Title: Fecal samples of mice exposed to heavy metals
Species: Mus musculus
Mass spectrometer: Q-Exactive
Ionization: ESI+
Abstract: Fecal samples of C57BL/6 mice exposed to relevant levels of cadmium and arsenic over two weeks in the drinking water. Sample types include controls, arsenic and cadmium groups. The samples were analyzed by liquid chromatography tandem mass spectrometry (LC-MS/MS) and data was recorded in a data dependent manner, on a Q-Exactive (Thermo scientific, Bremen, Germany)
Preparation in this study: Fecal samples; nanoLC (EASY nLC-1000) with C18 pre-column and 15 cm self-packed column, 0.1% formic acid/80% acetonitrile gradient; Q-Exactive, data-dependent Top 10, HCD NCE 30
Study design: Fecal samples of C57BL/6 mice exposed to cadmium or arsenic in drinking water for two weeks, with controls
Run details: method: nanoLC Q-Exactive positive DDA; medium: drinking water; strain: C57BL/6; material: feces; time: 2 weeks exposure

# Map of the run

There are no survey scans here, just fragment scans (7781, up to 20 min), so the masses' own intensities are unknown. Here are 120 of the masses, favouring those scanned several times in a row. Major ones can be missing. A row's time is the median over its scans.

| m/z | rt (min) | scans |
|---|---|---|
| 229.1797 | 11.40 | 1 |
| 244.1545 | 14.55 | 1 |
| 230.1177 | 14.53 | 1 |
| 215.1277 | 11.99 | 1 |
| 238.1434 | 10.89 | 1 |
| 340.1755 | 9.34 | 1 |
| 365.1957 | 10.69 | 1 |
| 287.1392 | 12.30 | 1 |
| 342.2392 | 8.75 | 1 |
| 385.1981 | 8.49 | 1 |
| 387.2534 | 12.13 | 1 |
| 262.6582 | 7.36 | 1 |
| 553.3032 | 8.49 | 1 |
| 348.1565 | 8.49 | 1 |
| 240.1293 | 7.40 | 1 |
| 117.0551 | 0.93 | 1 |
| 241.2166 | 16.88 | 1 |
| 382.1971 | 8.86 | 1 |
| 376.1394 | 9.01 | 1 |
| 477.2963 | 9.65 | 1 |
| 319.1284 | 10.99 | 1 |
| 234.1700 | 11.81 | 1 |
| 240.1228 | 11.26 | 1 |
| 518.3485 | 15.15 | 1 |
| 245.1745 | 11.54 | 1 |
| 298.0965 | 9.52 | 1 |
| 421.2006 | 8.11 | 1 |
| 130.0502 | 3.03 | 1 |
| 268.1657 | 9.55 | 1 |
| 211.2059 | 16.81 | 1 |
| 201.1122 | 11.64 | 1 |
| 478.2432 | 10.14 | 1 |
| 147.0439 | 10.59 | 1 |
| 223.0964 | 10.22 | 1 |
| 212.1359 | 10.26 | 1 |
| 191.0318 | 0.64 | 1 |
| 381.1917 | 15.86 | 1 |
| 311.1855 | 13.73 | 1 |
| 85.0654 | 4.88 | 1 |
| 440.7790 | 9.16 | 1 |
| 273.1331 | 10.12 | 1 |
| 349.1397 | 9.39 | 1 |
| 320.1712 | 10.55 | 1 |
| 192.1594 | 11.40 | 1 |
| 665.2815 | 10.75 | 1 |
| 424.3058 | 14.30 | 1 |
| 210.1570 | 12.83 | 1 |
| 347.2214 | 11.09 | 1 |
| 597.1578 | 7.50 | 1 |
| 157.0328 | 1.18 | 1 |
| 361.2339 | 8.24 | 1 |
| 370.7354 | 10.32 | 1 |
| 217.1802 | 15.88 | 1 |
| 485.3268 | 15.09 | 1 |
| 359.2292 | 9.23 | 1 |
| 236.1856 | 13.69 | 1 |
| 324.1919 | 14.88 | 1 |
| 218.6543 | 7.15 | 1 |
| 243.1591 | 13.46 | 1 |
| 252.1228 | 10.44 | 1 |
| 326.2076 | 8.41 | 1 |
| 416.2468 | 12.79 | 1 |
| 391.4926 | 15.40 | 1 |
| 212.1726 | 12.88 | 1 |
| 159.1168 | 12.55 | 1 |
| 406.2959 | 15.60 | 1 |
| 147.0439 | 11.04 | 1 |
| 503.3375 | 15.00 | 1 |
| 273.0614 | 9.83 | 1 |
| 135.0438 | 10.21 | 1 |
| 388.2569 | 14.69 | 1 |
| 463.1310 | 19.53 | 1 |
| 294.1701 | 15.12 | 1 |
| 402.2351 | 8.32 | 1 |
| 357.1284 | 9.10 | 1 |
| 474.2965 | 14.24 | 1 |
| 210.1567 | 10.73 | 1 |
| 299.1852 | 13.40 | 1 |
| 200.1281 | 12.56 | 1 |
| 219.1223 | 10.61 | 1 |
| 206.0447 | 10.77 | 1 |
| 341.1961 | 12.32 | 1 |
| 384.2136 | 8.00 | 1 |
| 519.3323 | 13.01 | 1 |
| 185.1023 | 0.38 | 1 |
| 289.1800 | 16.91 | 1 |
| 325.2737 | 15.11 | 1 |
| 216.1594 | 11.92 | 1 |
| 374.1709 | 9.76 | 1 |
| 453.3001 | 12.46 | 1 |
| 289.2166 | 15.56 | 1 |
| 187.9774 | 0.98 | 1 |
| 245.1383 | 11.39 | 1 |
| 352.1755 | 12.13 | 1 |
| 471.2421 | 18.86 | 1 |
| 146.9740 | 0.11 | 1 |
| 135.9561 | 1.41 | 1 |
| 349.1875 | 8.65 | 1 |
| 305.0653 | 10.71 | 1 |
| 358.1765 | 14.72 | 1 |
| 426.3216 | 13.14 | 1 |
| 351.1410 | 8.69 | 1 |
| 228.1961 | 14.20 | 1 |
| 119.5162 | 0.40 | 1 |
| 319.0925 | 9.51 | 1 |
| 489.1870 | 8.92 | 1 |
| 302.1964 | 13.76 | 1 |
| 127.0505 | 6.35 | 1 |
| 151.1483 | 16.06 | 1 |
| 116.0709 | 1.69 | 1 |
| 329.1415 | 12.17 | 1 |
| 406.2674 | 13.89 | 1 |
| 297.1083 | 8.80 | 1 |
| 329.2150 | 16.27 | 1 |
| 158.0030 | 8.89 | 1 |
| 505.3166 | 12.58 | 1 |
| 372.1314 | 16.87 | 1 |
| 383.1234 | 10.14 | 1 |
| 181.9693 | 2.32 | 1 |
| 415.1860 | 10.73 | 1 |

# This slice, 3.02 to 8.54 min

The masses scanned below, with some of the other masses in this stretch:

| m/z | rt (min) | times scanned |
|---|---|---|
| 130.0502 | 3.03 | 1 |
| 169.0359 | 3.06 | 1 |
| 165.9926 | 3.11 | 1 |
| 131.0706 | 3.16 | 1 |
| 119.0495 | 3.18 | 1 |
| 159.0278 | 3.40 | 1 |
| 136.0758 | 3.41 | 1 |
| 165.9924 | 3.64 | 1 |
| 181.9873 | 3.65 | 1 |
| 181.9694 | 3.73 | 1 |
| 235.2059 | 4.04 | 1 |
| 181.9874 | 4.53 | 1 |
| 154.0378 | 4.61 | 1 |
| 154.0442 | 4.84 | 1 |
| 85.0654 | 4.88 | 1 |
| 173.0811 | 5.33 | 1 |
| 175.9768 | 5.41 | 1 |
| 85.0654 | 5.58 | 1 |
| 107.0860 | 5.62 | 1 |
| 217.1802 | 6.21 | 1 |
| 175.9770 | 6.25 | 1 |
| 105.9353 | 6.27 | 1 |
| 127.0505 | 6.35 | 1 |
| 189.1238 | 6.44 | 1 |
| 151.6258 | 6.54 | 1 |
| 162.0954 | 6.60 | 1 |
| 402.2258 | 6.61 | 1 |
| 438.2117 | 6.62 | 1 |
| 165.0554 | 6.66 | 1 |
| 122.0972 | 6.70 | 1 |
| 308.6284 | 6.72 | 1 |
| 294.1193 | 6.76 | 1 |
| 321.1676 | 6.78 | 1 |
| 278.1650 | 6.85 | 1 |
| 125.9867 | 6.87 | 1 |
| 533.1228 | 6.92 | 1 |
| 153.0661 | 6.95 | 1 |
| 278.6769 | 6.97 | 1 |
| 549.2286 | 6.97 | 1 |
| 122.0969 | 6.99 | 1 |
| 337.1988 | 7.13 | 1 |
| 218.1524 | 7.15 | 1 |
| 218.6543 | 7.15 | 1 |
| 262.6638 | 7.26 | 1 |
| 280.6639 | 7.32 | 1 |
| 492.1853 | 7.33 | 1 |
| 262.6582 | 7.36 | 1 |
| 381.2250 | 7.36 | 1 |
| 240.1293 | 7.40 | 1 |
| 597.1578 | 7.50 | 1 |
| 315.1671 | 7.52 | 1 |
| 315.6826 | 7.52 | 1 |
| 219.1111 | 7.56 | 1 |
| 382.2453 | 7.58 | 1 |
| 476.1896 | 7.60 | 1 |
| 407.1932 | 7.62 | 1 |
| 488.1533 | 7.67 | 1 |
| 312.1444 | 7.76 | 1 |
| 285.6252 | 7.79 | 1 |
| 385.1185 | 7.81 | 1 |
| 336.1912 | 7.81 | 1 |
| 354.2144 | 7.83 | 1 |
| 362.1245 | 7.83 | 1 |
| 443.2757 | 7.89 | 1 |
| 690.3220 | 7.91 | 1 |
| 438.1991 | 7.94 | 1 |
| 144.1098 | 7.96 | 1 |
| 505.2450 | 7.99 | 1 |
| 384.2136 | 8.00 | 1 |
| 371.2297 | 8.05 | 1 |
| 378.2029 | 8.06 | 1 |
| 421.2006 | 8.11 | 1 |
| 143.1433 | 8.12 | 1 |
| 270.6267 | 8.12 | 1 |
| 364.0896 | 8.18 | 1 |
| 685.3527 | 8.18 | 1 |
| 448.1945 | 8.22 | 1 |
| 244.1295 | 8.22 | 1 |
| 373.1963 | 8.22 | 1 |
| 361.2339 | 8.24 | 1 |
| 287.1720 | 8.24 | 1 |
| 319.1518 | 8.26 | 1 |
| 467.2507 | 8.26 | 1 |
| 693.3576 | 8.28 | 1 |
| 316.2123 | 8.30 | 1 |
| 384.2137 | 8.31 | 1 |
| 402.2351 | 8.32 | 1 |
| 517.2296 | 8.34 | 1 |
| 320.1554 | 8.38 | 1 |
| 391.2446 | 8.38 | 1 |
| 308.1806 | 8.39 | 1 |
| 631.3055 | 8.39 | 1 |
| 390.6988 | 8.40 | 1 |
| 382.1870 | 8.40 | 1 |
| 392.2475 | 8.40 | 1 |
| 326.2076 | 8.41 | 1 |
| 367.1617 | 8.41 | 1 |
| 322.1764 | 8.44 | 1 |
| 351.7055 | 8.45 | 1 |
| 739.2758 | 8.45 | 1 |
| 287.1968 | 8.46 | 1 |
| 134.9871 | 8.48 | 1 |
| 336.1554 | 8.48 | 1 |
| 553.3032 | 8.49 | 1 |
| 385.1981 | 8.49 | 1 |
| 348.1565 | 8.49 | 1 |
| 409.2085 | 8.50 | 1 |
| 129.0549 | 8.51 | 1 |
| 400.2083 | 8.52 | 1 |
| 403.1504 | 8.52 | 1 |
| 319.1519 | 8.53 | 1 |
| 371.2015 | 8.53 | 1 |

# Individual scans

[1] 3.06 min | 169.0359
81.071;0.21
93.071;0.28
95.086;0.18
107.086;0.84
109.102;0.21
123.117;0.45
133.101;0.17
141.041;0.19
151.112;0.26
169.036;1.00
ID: Ion formula probably C5H5N4O3+. The call may need more than this one scan. Much of the strong signal is not assigned to this ion.

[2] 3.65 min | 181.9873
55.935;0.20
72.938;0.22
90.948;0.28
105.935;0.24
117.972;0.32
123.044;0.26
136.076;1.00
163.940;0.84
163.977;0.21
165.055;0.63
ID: Likely inorganic or metal-containing ion.

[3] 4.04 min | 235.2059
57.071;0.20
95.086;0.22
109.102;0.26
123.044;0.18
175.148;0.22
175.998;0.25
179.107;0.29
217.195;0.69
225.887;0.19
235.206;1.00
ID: Composition C16H27O+; not identified further.
Peak assignments:
- 57.071: C4H9+
- 95.086: C7H11+
- 109.102: C8H13+
- 175.148: C13H19+ loss of C3H8O
- 217.195: C16H25+ loss of H2O
- 235.206: C16H27O+ precursor

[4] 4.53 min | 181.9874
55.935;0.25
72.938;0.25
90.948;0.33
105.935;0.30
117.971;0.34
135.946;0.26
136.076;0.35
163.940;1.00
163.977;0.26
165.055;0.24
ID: Likely inorganic or metal-containing ion.

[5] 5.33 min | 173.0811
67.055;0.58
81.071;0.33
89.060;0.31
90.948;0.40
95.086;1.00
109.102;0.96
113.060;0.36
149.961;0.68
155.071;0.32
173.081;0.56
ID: Composition C8H13O4+; not identified further. Possibly formed in the source.
Peak assignments:
- 67.055: C5H7+
- 81.071: C6H9+ loss of C2H4O4
- 89.060: C4H9O2+ loss of C4H4O2
- 95.086: C7H11+ loss of CH2O4
- 113.060: C6H9O2+ loss of C2H4O2
- 155.071: C8H11O3+ loss of H2O
- 173.081: C8H13O4+ precursor

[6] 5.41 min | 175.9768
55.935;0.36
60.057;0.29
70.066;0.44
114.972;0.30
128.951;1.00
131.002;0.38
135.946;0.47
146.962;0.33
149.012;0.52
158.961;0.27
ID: Reads as iron adduct ion (FeC4H8O4+).

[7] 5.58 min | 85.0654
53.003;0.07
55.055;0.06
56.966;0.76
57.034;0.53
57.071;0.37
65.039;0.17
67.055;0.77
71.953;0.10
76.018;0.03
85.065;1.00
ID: Likely formula C5H8O ([M+H]+, ion C5H9O+).
Structure candidates for C5H8O [M+H]+, most likely first:
- 42% Cyclopentanone, O=C1CCCC1
- 58% other
Peak assignments:
- 55.055: C4H7+ loss of CH2O
- 57.034: C3H5O+ loss of C2H4
- 57.071: C4H9+ loss of CO
- 67.055: C5H7+ loss of H2O
- 85.065: C5H9O+ precursor

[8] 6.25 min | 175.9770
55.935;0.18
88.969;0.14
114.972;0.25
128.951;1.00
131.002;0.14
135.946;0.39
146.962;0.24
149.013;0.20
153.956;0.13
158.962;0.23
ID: Reads as iron adduct ion (FeC4H8O4+).

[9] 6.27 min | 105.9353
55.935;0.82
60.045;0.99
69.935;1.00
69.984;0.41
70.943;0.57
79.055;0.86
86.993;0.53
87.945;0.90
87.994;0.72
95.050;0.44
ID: No confident formula. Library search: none.

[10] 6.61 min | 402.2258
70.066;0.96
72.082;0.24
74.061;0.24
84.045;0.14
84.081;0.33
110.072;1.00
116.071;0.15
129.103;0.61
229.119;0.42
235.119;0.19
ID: By mass alone: 116.071 C5H10NO2+, 84.081 C5H10N+, 84.045 C4H6NO+, 74.061 C3H8NO+, 72.082 C4H10N+, 70.066 C4H8N+. Possible markers: 84.081 (lysine or pipecolate immonium), 70.066 (proline immonium). No confident formula. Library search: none.

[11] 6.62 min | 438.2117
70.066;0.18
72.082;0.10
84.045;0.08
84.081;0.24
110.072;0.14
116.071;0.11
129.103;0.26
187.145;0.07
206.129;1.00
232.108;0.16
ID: By mass alone: 116.071 C5H10NO2+, 84.081 C5H10N+, 84.045 C4H6NO+, 72.082 C4H10N+, 70.066 C4H8N+. Possible markers: 84.081 (lysine or pipecolate immonium), 70.066 (proline immonium). No confident formula. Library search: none.

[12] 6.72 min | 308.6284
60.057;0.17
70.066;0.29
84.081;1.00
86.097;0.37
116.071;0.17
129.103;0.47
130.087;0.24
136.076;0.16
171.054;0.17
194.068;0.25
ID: By mass alone: 86.097 C5H12N+, 84.081 C5H10N+, 70.066 C4H8N+. Possible markers: 86.097 (leucine or isoleucine immonium), 84.081 (lysine or pipecolate immonium), 70.066 (proline immonium). No confident formula. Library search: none.

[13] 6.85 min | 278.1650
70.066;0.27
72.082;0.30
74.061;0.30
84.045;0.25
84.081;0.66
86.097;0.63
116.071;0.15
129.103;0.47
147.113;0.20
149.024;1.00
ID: By mass alone: 147.113 C6H15N2O2+, 116.071 C5H10NO2+, 86.097 C5H12N+, 84.081 C5H10N+, 84.045 C4H6NO+, 74.061 C3H8NO+, 72.082 C4H10N+, 70.066 C4H8N+. Possible markers: 86.097 (leucine or isoleucine immonium), 84.081 (lysine or pipecolate immonium), 84.045 (glutamate or glutamine fragment). No confident formula. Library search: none.

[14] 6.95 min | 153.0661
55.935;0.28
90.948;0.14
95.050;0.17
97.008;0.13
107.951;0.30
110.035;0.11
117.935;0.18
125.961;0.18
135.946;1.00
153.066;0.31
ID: Likely formula C7H8N2O2 ([M+H]+, ion C7H9N2O2+). Much of the strong signal is not assigned to this ion.

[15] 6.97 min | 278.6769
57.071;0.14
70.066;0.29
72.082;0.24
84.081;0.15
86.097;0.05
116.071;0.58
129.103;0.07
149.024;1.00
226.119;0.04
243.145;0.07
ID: By mass alone: 72.082 C4H10N+, 70.066 C4H8N+, 57.071 C4H9+. Possible markers: 70.066 (proline immonium). No confident formula. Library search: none.

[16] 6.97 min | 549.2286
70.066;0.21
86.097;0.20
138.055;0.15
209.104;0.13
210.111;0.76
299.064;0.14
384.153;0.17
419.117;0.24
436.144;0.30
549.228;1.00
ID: By mass alone: 86.097 C5H12N+, 70.066 C4H8N+. Possible markers: 86.097 (leucine or isoleucine immonium), 70.066 (proline immonium). No confident formula. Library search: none.

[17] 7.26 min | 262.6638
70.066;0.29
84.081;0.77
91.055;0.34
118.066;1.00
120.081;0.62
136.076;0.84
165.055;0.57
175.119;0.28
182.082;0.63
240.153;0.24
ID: No confident formula. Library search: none.

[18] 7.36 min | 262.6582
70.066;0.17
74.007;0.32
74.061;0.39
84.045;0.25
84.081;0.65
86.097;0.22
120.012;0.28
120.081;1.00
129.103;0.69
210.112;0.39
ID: No confident formula. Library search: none.

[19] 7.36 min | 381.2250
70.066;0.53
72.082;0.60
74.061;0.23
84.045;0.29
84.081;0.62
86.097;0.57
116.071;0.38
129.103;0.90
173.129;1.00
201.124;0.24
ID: By mass alone: 116.071 C5H10NO2+, 86.097 C5H12N+, 84.081 C5H10N+, 84.045 C4H6NO+, 74.061 C3H8NO+, 72.082 C4H10N+, 70.066 C4H8N+. Possible markers: 86.097 (leucine or isoleucine immonium), 84.081 (lysine or pipecolate immonium), 84.045 (glutamate or glutamine fragment). No confident formula. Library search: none.

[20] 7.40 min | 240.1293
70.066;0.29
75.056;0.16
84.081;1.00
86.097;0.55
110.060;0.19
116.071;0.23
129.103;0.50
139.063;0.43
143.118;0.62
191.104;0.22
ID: By mass alone: 75.056 C2H7N2O+. No confident formula. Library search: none.

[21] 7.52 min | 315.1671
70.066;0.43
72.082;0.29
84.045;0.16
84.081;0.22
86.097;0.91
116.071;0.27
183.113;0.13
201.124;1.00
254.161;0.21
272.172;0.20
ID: By mass alone: 116.071 C5H10NO2+, 86.097 C5H12N+, 84.081 C5H10N+, 84.045 C4H6NO+, 72.082 C4H10N+, 70.066 C4H8N+. Possible markers: 86.097 (leucine or isoleucine immonium), 84.081 (lysine or pipecolate immonium), 84.045 (glutamate or glutamine fragment). Tentative formulas, best first: C13H23N4O5+, score 0.10. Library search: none.

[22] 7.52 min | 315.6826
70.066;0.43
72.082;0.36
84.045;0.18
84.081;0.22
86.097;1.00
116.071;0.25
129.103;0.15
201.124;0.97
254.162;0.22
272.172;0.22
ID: By mass alone: 86.097 C5H12N+, 84.081 C5H10N+, 84.045 C4H6NO+, 72.082 C4H10N+, 70.066 C4H8N+. Possible markers: 86.097 (leucine or isoleucine immonium), 84.081 (lysine or pipecolate immonium), 84.045 (glutamate or glutamine fragment). No confident formula. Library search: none.

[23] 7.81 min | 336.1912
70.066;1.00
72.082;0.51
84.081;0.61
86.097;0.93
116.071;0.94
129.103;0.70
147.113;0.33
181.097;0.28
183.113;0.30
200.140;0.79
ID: By mass alone: 147.113 C6H15N2O2+, 116.071 C5H10NO2+, 86.097 C5H12N+, 84.081 C5H10N+, 72.082 C4H10N+, 70.066 C4H8N+. Possible markers: 84.081 (lysine or pipecolate immonium), 70.066 (proline immonium). Tentative formulas, best first: C17H26N3O4+, score 0.39. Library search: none.

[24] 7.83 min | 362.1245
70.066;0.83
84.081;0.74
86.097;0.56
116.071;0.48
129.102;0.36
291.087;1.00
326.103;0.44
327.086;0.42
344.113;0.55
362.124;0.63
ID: Ion formula probably C18H20NO7+. A better scan would help confirm this.
Peak assignments:
- 70.066: C4H8N+
- 84.081: C5H10N+
- 86.097: C5H12N+
- 116.071: C5H10NO2+
- 291.087: C15H15O6+ loss of C3H5NO
- 326.103: C18H16NO5+ loss of 2 H2O
- 327.086: C18H15O6+ loss of H2O + NH3
- 344.113: C18H18NO6+ loss of H2O
- 362.124: C18H20NO7+ precursor

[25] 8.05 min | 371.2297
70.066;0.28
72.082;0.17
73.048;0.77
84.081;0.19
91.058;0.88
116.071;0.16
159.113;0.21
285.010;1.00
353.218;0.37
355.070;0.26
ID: By mass alone: 116.071 C5H10NO2+, 84.081 C5H10N+, 72.082 C4H10N+, 70.066 C4H8N+. Possible markers: 84.081 (lysine or pipecolate immonium), 70.066 (proline immonium). No confident formula. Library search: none.

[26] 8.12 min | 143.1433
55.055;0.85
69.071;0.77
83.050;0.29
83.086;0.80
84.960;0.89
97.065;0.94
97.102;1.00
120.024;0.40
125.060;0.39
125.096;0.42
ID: Likely formula C9H18O ([M+H]+, ion C9H19O+).

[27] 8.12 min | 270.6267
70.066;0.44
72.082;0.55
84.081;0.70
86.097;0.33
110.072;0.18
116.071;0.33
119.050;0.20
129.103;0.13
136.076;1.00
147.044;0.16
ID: By mass alone: 70.066 C4H8N+. Possible markers: 70.066 (proline immonium). No confident formula. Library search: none.

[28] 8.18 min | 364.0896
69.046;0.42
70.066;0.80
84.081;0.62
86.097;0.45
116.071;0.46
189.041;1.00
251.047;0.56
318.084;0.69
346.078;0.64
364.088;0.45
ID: Tentative formulas, best first: C14H14N5O7+, score 0.74. Top candidate: [M+H]+ of C14H13N5O7. Assuming C14H14N5O7+: peaks explained: 346.078 C14H12N5O6+, 318.084 C13H12N5O5+, 189.041 C8H5N4O2+, 70.066 C4H8N+, 69.046 C3H5N2+. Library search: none.

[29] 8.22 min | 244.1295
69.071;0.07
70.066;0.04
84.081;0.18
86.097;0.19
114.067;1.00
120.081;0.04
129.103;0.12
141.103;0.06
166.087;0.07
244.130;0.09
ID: Ion formula probably C10H18N3O4+. This ion alone may not settle the call.
Peak assignments:
- 69.071: C5H9+
- 84.081: C5H10N+
- 86.097: C5H12N+
- 114.067: C4H8N3O+
- 120.081: C8H10N+
- 129.103: C6H13N2O+
- 141.103: C7H13N2O+
- 166.087: C9H12NO2+ loss of CH6N2O2
- 244.130: C10H18N3O4+ precursor

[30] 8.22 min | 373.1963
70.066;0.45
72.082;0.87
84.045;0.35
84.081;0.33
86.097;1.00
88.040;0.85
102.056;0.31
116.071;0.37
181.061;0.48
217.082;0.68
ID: By mass alone: 116.071 C5H10NO2+, 102.056 C4H8NO2+, 88.040 C3H6NO2+, 86.097 C5H12N+, 84.081 C5H10N+, 84.045 C4H6NO+, 72.082 C4H10N+, 70.066 C4H8N+. Possible markers: 86.097 (leucine or isoleucine immonium), 84.081 (lysine or pipecolate immonium), 84.045 (glutamate or glutamine fragment). Tentative formulas, best first: C17H29N2O7+, score 0.19. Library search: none.

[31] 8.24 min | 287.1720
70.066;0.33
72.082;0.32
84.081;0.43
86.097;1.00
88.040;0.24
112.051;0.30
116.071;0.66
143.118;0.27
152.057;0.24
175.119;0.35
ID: By mass alone: 116.071 C5H10NO2+, 88.040 C3H6NO2+, 86.097 C5H12N+, 84.081 C5H10N+, 72.082 C4H10N+, 70.066 C4H8N+. Possible markers: 86.097 (leucine or isoleucine immonium), 84.081 (lysine or pipecolate immonium), 70.066 (proline immonium). Tentative formulas, best first: C12H23N4O4+, score 0.25. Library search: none.

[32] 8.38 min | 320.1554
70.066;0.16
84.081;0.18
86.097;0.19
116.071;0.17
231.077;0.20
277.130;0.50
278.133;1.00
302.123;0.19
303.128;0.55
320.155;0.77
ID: By mass alone: 116.071 C5H10NO2+, 86.097 C5H12N+, 84.081 C5H10N+, 70.066 C4H8N+. Possible markers: 86.097 (leucine or isoleucine immonium), 84.081 (lysine or pipecolate immonium), 70.066 (proline immonium). No confident formula. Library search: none.

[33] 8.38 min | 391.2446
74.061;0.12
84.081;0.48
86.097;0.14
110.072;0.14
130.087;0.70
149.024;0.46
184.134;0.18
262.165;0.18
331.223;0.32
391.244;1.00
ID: Likely formula C18H34N2O7 ([M+H]+, ion C18H35N2O7+). Likely class: Carboxylic acids and derivatives. A better scan would help confirm this.
Peak assignments:
- 74.061: C3H8NO+
- 84.081: C5H10N+
- 86.097: C5H12N+
- 130.087: C6H12NO2+
- 149.024: C8H5O3+
- 184.134: C10H18NO2+
- 262.165: C12H24NO5+
- 331.223: C16H31N2O5+ loss of C2H4O2
- 391.244: C18H35N2O7+ precursor

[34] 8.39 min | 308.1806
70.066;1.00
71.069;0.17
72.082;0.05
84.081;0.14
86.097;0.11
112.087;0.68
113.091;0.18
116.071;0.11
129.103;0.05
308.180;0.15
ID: By mass alone: 116.071 C5H10NO2+, 112.087 C5H10N3+, 86.097 C5H12N+, 84.081 C5H10N+, 72.082 C4H10N+, 70.066 C4H8N+. Possible markers: 70.066 (proline immonium). No confident formula. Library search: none.

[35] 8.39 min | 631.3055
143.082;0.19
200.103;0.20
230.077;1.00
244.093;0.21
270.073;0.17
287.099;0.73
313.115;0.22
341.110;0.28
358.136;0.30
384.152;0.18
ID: Likely formula C25H42N8O11 ([M+H]+, ion C25H43N8O11+).
Peak assignments:
- 143.082: C6H11N2O2+
- 200.103: C8H14N3O3+
- 230.077: C8H12N3O5+
- 244.093: C9H14N3O5+
- 270.073: C10H12N3O6+

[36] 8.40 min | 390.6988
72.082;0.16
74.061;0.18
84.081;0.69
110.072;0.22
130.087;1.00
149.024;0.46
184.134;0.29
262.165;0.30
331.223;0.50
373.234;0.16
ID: By mass alone: 84.081 C5H10N+, 74.061 C3H8NO+, 72.082 C4H10N+. Possible markers: 84.081 (lysine or pipecolate immonium). No confident formula. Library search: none.

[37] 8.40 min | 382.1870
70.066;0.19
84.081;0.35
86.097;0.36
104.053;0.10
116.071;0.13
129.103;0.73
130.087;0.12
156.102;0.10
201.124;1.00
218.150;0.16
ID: By mass alone: 116.071 C5H10NO2+, 86.097 C5H12N+, 84.081 C5H10N+, 70.066 C4H8N+. Possible markers: 86.097 (leucine or isoleucine immonium), 84.081 (lysine or pipecolate immonium), 70.066 (proline immonium). No confident formula. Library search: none.

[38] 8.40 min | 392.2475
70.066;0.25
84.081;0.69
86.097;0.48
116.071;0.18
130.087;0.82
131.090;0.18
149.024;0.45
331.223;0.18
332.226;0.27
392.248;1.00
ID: Ion formula probably C18H35N2O7+. The selected precursor is its M+1 isotope peak.

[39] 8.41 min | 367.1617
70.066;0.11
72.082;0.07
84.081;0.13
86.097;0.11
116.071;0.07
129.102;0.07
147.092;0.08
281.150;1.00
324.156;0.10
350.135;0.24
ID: Ion formula probably C16H23N4O6+.
Peak assignments:
- 70.066: C4H8N+
- 72.082: C4H10N+
- 84.081: C5H10N+
- 86.097: C5H12N+
- 116.071: C5H10NO2+
- 129.102: C6H13N2O+
- 147.092: C9H11N2+
- 281.150: C14H21N2O4+ loss of C2H2N2O2
- 324.156: C15H22N3O5+ loss of HNCO
- 350.135: C16H20N3O6+ loss of NH3

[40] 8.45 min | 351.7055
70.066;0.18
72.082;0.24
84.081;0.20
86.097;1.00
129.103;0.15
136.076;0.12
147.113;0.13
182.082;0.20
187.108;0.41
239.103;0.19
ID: By mass alone: 147.113 C6H15N2O2+, 86.097 C5H12N+, 84.081 C5H10N+, 72.082 C4H10N+, 70.066 C4H8N+. Possible markers: 86.097 (leucine or isoleucine immonium), 84.081 (lysine or pipecolate immonium), 70.066 (proline immonium). No confident formula. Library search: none.

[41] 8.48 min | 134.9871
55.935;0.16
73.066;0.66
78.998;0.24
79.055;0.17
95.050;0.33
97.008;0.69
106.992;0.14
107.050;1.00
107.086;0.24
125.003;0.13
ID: Likely inorganic or metal-containing ion.

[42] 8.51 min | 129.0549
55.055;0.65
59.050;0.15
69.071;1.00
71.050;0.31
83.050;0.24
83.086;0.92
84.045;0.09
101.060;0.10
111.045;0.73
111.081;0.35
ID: Likely formula C6H8O3 ([M+H]+, ion C6H9O3+).
Peak assignments:
- 55.055: C4H7+ loss of C2H2O3
- 59.050: C3H7O+ loss of C3H2O2
- 71.050: C4H7O+ loss of C2H2O2
- 83.050: C5H7O+ loss of CH2O2
- 101.060: C5H9O2+ loss of CO
- 111.045: C6H7O2+ loss of H2O

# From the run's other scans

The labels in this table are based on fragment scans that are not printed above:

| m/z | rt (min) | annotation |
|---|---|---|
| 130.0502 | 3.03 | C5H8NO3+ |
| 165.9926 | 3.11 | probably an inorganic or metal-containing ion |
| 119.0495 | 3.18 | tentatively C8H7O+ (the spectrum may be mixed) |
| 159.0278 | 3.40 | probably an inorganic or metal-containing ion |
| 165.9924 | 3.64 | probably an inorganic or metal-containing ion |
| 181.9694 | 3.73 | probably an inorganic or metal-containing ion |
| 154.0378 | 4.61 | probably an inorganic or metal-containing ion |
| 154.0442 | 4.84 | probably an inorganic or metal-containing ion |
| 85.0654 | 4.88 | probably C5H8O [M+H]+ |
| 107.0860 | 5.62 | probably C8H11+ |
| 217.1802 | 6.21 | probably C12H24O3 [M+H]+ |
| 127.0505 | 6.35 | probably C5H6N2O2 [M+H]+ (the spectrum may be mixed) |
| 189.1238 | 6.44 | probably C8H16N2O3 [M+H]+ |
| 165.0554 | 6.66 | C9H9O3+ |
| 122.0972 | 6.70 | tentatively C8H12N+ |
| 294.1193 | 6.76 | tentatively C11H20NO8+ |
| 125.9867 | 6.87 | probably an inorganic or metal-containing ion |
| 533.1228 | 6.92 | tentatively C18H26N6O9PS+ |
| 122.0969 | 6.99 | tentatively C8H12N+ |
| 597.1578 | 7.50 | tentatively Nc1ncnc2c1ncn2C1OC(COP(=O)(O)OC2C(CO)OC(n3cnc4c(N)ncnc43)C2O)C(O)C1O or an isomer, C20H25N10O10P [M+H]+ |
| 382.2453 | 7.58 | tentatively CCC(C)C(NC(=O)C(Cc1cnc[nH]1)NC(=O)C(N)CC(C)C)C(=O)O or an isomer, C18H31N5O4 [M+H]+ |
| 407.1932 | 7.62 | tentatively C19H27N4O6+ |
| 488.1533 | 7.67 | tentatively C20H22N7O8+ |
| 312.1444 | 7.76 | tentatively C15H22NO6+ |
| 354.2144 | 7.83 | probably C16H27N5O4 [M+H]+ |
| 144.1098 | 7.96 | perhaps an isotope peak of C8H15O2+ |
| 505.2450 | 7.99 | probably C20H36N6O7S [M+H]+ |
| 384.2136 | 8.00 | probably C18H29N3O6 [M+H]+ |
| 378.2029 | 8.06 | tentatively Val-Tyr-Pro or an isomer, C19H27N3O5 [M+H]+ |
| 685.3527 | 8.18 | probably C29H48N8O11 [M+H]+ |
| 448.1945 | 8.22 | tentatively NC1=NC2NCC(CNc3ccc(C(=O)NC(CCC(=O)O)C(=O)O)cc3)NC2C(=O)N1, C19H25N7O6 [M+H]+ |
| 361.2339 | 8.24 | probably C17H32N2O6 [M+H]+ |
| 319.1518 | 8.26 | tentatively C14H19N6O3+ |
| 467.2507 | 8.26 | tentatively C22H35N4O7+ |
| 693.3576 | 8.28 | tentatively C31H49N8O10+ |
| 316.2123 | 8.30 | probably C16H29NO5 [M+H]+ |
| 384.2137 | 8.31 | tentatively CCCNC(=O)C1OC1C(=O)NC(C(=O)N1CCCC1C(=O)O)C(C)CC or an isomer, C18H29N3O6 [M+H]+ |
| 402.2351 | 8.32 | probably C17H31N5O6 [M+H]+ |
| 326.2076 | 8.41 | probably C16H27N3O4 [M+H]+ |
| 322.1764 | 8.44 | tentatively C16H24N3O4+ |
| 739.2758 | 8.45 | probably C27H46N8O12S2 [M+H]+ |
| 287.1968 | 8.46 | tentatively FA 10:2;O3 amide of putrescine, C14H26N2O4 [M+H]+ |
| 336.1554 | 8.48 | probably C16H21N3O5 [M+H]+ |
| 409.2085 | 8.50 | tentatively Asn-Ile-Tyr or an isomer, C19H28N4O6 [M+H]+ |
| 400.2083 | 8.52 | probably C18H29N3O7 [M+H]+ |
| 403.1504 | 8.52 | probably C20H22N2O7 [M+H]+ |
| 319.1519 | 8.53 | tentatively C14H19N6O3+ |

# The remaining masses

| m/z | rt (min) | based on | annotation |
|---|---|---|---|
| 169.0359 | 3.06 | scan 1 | tentatively C5H5N4O3+ (the spectrum may be mixed) |
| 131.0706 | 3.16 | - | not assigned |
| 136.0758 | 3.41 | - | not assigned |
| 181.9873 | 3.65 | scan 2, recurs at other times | probably an inorganic or metal-containing ion (perhaps background, or a peak's tail) |
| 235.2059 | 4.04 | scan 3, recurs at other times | C16H27O+ (perhaps background, or a peak's tail) |
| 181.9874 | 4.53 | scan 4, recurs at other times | probably an inorganic or metal-containing ion (perhaps background, or a peak's tail) |
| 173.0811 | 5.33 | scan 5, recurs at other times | C8H13O4+ (perhaps background, or a peak's tail) |
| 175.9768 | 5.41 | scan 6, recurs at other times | probably an iron adduct ion (perhaps background, or a peak's tail) |
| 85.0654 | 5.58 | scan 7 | probably C5H8O [M+H]+ |
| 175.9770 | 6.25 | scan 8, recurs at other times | probably an iron adduct ion (perhaps background, or a peak's tail) |
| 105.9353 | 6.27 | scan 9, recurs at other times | not assigned (perhaps background, or a peak's tail) |
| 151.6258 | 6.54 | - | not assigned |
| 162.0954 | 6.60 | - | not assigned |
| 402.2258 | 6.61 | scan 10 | not assigned |
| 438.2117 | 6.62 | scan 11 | not assigned |
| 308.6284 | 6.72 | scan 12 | not assigned |
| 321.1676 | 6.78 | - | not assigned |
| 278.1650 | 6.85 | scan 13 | not assigned |
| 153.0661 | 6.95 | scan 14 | probably C7H8N2O2 [M+H]+ (the spectrum may be mixed) |
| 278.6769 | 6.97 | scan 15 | not assigned |
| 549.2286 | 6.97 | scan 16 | not assigned |
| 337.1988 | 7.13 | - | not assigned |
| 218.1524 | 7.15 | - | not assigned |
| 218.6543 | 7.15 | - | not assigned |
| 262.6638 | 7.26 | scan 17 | not assigned |
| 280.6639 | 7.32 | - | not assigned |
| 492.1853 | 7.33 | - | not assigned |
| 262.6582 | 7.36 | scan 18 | not assigned |
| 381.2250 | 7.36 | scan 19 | not assigned |
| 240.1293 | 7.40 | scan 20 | not assigned |
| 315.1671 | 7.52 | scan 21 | not assigned |
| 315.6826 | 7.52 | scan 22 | not assigned |
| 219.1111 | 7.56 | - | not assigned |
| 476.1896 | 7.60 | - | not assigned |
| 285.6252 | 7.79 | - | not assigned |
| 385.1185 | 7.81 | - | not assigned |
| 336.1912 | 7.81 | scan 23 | not assigned |
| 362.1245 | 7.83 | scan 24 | tentatively C18H20NO7+ |
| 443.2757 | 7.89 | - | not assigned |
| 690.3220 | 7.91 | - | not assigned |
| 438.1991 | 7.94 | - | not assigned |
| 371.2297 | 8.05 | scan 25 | not assigned |
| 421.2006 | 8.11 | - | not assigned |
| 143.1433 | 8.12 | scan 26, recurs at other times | probably C9H18O [M+H]+ (perhaps background, or a peak's tail) |
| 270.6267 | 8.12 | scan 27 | not assigned |
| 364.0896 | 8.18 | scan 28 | not assigned |
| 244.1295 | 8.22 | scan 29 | tentatively C10H18N3O4+ |
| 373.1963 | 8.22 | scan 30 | not assigned |
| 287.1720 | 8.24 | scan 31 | not assigned |
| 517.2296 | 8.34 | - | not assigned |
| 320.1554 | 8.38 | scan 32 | not assigned |
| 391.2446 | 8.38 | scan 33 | probably C18H34N2O7 [M+H]+ |
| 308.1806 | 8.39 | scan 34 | not assigned |
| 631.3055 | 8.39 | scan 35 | probably C25H42N8O11 [M+H]+ |
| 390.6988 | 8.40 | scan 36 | not assigned |
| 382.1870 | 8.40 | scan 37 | not assigned |
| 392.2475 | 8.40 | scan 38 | perhaps an isotope peak of C18H35N2O7+ |
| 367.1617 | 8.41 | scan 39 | tentatively C16H23N4O6+ |
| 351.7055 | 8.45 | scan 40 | not assigned |
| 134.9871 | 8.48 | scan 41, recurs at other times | probably an inorganic or metal-containing ion (perhaps background, or a peak's tail) |
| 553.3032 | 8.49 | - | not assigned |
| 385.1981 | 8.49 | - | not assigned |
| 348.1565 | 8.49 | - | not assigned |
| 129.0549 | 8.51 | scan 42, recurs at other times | probably C6H8O3 [M+H]+ (perhaps background, or a peak's tail) |
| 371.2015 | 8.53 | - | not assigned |